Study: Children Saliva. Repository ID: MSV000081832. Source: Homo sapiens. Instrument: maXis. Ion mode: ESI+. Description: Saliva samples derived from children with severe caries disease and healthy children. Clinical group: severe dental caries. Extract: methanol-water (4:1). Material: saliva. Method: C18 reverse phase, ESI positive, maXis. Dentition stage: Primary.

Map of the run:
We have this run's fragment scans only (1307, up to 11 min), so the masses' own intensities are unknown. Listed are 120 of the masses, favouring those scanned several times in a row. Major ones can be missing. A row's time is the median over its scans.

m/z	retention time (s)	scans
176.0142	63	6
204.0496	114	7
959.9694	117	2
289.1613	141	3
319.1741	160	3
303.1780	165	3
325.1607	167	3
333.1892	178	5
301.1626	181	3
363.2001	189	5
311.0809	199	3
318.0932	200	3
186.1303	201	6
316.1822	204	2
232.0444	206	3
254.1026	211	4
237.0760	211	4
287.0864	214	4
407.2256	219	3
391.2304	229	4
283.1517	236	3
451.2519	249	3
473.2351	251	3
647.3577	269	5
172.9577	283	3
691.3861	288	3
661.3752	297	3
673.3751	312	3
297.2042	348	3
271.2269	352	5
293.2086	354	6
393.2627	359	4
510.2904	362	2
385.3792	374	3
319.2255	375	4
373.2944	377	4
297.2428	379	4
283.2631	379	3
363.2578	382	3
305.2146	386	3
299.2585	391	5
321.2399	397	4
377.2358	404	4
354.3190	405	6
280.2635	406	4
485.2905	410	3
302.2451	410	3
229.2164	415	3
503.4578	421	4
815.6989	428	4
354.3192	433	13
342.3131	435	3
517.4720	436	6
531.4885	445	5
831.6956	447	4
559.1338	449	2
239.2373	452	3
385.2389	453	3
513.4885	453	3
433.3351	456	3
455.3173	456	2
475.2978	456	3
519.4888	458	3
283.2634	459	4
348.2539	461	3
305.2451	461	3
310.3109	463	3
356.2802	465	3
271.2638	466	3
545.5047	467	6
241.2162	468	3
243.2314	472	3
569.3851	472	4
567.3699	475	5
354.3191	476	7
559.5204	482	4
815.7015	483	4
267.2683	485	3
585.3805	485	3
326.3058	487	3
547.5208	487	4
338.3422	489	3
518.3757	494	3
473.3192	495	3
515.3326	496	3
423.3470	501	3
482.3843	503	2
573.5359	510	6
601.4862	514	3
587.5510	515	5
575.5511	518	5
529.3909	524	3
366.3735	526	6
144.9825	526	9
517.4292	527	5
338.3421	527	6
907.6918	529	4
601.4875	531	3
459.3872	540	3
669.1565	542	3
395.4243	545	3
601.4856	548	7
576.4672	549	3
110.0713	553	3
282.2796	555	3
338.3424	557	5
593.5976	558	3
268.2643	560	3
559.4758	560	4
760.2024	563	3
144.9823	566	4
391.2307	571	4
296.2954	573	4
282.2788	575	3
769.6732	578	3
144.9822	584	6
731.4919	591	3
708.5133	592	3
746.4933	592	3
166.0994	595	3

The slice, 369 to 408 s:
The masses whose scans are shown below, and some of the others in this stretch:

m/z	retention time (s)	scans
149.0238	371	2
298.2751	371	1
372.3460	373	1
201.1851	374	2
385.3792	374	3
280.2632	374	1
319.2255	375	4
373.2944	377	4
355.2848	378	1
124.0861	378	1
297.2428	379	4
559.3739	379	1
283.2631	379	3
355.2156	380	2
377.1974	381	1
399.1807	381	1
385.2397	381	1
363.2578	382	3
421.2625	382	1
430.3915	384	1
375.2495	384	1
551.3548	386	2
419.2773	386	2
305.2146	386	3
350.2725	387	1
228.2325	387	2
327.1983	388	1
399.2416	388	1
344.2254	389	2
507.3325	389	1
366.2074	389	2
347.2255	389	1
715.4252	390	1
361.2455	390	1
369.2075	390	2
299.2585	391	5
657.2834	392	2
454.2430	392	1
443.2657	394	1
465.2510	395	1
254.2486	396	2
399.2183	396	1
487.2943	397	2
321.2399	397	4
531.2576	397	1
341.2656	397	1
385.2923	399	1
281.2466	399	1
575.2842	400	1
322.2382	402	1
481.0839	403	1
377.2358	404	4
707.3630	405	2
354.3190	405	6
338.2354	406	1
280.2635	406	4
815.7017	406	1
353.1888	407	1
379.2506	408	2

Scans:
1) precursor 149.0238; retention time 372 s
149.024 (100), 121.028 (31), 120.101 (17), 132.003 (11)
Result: Composition C8H5O3+; not identified further. Estimated probability 0.95.

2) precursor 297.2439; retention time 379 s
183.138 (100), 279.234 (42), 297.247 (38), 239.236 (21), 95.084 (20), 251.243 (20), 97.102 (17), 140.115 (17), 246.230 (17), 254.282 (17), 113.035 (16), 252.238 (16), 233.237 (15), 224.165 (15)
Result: Precursor loses H2O to 279.234. Ion formula probably C18H33O3+.

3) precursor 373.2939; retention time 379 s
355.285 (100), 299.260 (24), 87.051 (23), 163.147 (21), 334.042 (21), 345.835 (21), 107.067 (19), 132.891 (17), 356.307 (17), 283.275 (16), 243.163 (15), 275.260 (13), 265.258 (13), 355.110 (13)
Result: Composition C21H41O5+; not identified further. A better scan would help confirm this. Some main peaks are unassigned, so the spectrum may be mixed.

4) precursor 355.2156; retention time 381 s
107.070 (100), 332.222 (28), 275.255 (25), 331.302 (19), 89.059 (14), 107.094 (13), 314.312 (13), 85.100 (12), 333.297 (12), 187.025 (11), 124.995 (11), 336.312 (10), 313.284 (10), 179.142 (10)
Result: [M+H]+ of C16H34O6S; a weak lead is 2-(2-dodecoxyethoxy)ethyl hydrogen sulfate, CCCCCCCCCCCCOCCOCCOS(=O)(=O)O or something close to it.

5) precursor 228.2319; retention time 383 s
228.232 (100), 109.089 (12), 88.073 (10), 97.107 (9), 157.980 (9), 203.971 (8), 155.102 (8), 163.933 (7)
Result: Ion formula probably C14H30NO+. A better scan would help confirm this.

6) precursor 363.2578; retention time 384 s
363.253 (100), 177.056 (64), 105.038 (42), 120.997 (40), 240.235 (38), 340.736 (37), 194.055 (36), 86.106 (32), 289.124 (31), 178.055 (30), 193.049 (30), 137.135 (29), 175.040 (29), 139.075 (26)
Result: Ion formula probably C19H39O4S+. A better scan would help confirm this.

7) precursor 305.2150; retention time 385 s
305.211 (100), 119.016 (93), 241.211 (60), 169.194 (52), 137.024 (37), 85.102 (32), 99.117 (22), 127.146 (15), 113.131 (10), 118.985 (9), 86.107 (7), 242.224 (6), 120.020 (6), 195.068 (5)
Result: Low-mass fragments fit 169.194 C12H25+, 99.117 C7H15+, 85.102 C6H13+. No formula scored well. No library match.

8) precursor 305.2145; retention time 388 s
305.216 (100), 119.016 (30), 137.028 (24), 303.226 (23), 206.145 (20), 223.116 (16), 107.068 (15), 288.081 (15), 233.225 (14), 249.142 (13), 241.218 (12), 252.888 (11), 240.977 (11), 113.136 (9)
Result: Composition C16H33O3S+; not identified further. A better scan would help confirm this.

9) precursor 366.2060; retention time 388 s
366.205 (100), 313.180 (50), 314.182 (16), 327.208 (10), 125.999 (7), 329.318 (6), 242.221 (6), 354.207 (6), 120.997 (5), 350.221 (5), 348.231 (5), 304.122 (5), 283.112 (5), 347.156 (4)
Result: Ion formula probably C18H33NNaO3S+. Another ion of the same compound would help confirm this. Estimated probability 0.78.

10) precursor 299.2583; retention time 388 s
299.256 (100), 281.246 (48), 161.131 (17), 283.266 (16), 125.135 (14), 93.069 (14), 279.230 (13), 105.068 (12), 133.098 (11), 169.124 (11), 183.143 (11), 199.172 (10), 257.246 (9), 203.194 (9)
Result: Precursor loses H2O to 281.246, C2H2O to 257.246. Composition C18H35O3+; not identified further.

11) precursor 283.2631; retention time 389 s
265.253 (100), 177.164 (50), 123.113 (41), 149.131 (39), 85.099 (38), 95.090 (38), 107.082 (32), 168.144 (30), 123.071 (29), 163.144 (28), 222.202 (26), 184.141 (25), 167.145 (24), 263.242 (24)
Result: Precursor loses H2O to 265.253. Likely formula C18H34O2 ([M+H]+, ion C18H35O2+). Some main peaks are unassigned, so the spectrum may be mixed.

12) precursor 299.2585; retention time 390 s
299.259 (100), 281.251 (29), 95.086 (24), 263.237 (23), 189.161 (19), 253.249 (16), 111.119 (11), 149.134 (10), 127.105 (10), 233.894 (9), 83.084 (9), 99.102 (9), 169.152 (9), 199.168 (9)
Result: Precursor loses 2 H2O to 263.237. Composition C18H35O3+; not identified further.

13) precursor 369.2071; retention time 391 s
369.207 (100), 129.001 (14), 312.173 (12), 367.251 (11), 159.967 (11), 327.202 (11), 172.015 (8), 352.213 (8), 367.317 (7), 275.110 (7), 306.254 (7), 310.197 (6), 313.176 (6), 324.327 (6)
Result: Ion formula probably C18H34NaO4S+. Another ion of the same compound would help confirm this.

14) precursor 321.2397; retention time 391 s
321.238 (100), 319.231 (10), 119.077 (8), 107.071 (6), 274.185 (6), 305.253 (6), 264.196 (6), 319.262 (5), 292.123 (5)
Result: Composition C18H34NaO3+; not identified further. Another ion of the same compound would help confirm this.

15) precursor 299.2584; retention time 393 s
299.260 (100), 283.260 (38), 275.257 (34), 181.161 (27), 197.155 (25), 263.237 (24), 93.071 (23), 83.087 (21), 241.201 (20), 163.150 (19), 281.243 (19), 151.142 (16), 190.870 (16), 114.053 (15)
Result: Precursor loses 2 H2O to 263.237. Composition C18H35O3+; not identified further.

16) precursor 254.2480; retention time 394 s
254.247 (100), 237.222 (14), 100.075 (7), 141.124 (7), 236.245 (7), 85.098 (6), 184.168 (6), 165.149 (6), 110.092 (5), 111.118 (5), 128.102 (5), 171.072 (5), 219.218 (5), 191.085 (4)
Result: Peaks explained: 237.222 C16H29O+, 100.075 C5H10NO+. Ion formula probably C16H32NO+.

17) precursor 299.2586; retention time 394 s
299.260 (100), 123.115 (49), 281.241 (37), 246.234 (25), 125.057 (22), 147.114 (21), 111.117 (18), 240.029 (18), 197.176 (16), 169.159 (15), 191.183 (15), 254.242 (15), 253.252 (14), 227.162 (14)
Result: Precursor loses CH2O2 to 253.252. Fragments: 253.252 C17H33O+, 169.159 C11H21O+, 111.117 C8H15+. Ion formula probably C18H35O3+. Some main peaks are unassigned, so the spectrum may be mixed.

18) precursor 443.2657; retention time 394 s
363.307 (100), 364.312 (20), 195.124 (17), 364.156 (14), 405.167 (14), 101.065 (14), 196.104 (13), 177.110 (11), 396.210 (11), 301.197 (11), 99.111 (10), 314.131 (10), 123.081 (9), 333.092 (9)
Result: Precursor loses SO3 to 363.307. Ion formula probably C20H43O8S+. A better scan would help confirm this.

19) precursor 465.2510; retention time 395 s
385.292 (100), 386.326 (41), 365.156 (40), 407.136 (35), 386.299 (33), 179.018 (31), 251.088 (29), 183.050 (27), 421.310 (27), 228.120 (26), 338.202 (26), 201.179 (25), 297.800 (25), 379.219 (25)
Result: Precursor loses SO3 to 385.292. Ion formula probably C20H42NaO8S+. Another ion of the same compound would help confirm this. Some main peaks are unassigned, so the spectrum may be mixed.

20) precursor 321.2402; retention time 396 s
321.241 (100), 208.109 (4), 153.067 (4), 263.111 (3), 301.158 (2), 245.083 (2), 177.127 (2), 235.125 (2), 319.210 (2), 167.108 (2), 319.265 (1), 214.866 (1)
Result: Composition C18H34NaO3+; not identified further. Another ion of the same compound would help confirm this.

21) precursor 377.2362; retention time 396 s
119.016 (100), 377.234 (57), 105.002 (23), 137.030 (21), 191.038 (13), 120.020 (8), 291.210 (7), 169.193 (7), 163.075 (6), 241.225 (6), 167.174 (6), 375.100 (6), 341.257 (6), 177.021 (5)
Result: Ion formula probably C19H37O5S+. Estimated probability 0.54.

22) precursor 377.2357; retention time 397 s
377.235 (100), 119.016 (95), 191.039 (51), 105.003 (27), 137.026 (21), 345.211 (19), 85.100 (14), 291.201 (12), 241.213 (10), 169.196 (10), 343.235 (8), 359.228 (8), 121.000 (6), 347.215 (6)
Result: Precursor loses CH4O to 345.211. Ion formula probably C19H37O5S+. A better scan would help confirm this. Estimated probability 0.71.

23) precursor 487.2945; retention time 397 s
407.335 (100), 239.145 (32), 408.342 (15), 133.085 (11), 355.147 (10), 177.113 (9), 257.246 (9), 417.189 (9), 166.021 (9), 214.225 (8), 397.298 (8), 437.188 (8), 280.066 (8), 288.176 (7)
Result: Precursor loses SO3 to 407.335. [M+H]+ of C22H46O9S; a weak lead is C12-alkyl-5-ethoxy-sulfate, CCCCCCCCCCCCOCCOCCOCCOCCOCCOS(=O)(=O)O or something close to it. Estimated probability 0.70. Likely class: Organic sulfuric acids and derivatives. A better scan would help confirm this.

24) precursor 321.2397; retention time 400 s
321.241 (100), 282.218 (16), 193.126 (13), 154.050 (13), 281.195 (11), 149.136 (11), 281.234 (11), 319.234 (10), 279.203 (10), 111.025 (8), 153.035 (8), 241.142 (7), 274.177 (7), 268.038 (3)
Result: Ion formula probably C18H34NaO3+. Another ion of the same compound would help confirm this.

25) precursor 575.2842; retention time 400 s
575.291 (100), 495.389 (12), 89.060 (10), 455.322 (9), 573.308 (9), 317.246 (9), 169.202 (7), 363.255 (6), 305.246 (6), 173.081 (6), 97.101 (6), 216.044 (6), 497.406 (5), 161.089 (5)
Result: Low-mass fragments fit 97.101 C7H13+, 89.060 C4H9O2+. Often a marker: 89.060 (polyethylene glycol unit); isomers are possible. No formula scored well. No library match.

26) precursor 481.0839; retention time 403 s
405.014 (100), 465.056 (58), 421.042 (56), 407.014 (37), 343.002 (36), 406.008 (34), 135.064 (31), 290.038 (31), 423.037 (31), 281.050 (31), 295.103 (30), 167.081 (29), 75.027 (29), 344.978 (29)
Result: No formula scored well. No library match.

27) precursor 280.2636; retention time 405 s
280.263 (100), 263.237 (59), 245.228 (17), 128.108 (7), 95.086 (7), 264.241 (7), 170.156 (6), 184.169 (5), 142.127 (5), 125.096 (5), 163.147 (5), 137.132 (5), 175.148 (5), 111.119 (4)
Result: Precursor loses NH3 to 263.237. Tentatively the lipid FA 18:2 amide (C18H33NO, [M+H]+). Estimated probability 0.56.

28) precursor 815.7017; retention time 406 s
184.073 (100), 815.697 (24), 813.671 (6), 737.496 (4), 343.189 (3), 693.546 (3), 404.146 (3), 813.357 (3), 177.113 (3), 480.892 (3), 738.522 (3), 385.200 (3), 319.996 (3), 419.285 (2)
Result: SM 42:1;O2, C47H95N2O6P, [M+H]+; sphingomyelin by its class-specific fragments. Only the total of carbons and double bonds is known.

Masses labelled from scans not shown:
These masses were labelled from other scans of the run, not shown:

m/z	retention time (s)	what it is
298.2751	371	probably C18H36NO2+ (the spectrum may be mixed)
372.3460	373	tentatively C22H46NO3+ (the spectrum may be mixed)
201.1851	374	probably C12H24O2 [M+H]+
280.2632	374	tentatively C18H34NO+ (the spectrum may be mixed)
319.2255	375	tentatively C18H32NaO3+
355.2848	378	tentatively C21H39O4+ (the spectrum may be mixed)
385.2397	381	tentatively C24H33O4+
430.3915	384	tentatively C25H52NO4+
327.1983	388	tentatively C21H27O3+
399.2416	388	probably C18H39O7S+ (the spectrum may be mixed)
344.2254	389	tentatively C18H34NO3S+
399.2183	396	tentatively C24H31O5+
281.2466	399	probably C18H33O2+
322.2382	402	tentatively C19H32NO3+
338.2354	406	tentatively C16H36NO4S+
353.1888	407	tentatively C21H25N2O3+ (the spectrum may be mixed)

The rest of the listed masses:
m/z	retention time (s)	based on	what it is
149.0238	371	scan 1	C8H5O3+
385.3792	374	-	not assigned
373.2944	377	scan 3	probably C21H41O5+ (the spectrum may be mixed)
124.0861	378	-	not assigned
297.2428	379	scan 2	tentatively C18H33O3+
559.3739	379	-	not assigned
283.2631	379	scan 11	probably C18H34O2 [M+H]+ (the spectrum may be mixed)
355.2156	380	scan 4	tentatively 2-(2-dodecoxyethoxy)ethyl hydrogen sulfate or an isomer, C16H34O6S [M+H]+, usually a lab contaminant
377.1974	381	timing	probably [M+Na]+ of the molecule that gives 355.2156 (tentatively 2-(2-dodecoxyethoxy)ethyl hydrogen sulfate or an isomer), usually a lab contaminant
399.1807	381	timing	probably [M+2Na-H]+ of the molecule that gives 355.2156 (tentatively 2-(2-dodecoxyethoxy)ethyl hydrogen sulfate or an isomer), usually a lab contaminant
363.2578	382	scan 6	tentatively C19H39O4S+
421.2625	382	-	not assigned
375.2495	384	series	probably an ethoxylated polymer, in a series with steps of C2H4O
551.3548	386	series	probably an ethoxylated polymer, in a series with steps of C2H4O
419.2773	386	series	probably an ethoxylated polymer, in a series with steps of C2H4O
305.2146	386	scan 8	probably C16H33O3S+
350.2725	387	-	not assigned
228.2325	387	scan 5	tentatively C14H30NO+
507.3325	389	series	probably an ethoxylated polymer, in a series with steps of C2H4O
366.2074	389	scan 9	tentatively C18H33NNaO3S+
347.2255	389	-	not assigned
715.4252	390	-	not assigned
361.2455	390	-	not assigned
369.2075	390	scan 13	tentatively C18H34NaO4S+
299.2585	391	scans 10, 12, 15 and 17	probably C18H35O3+
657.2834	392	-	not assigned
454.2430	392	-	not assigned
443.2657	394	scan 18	tentatively C20H43O8S+
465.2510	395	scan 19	tentatively C20H42NaO8S+ (the spectrum may be mixed)
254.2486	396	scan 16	tentatively C16H32NO+
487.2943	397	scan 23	tentatively C12-alkyl-5-ethoxy-sulfate or an isomer, C22H46O9S [M+H]+, usually a lab contaminant
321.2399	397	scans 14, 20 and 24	probably C18H34NaO3+
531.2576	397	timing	probably [M+2Na-H]+ of the molecule that gives 487.2943 (tentatively C12-alkyl-5-ethoxy-sulfate or an isomer), usually a lab contaminant
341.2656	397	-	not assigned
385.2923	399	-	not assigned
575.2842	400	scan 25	not assigned
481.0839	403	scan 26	not assigned
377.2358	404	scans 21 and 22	tentatively C19H37O5S+
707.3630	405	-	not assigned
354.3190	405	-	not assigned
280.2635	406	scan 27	tentatively FA 18:2 amide, C18H33NO [M+H]+
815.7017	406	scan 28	SM 42:1;O2, C47H95N2O6P [M+H]+
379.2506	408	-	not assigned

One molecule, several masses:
- At 380 s, 3 masses probably come from one molecule, tentatively 2-(2-dodecoxyethoxy)ethyl hydrogen sulfate or an isomer (C16H34O6S), usually a lab contaminant: 355.2156 [M+H]+, 377.1974 [M+Na]+ and 399.1807 [M+2Na-H]+.
- At 397 s, 2 masses probably come from one molecule, tentatively C12-alkyl-5-ethoxy-sulfate or an isomer (C22H46O9S), usually a lab contaminant: 487.2943 [M+H]+ and 531.2576 [M+2Na-H]+.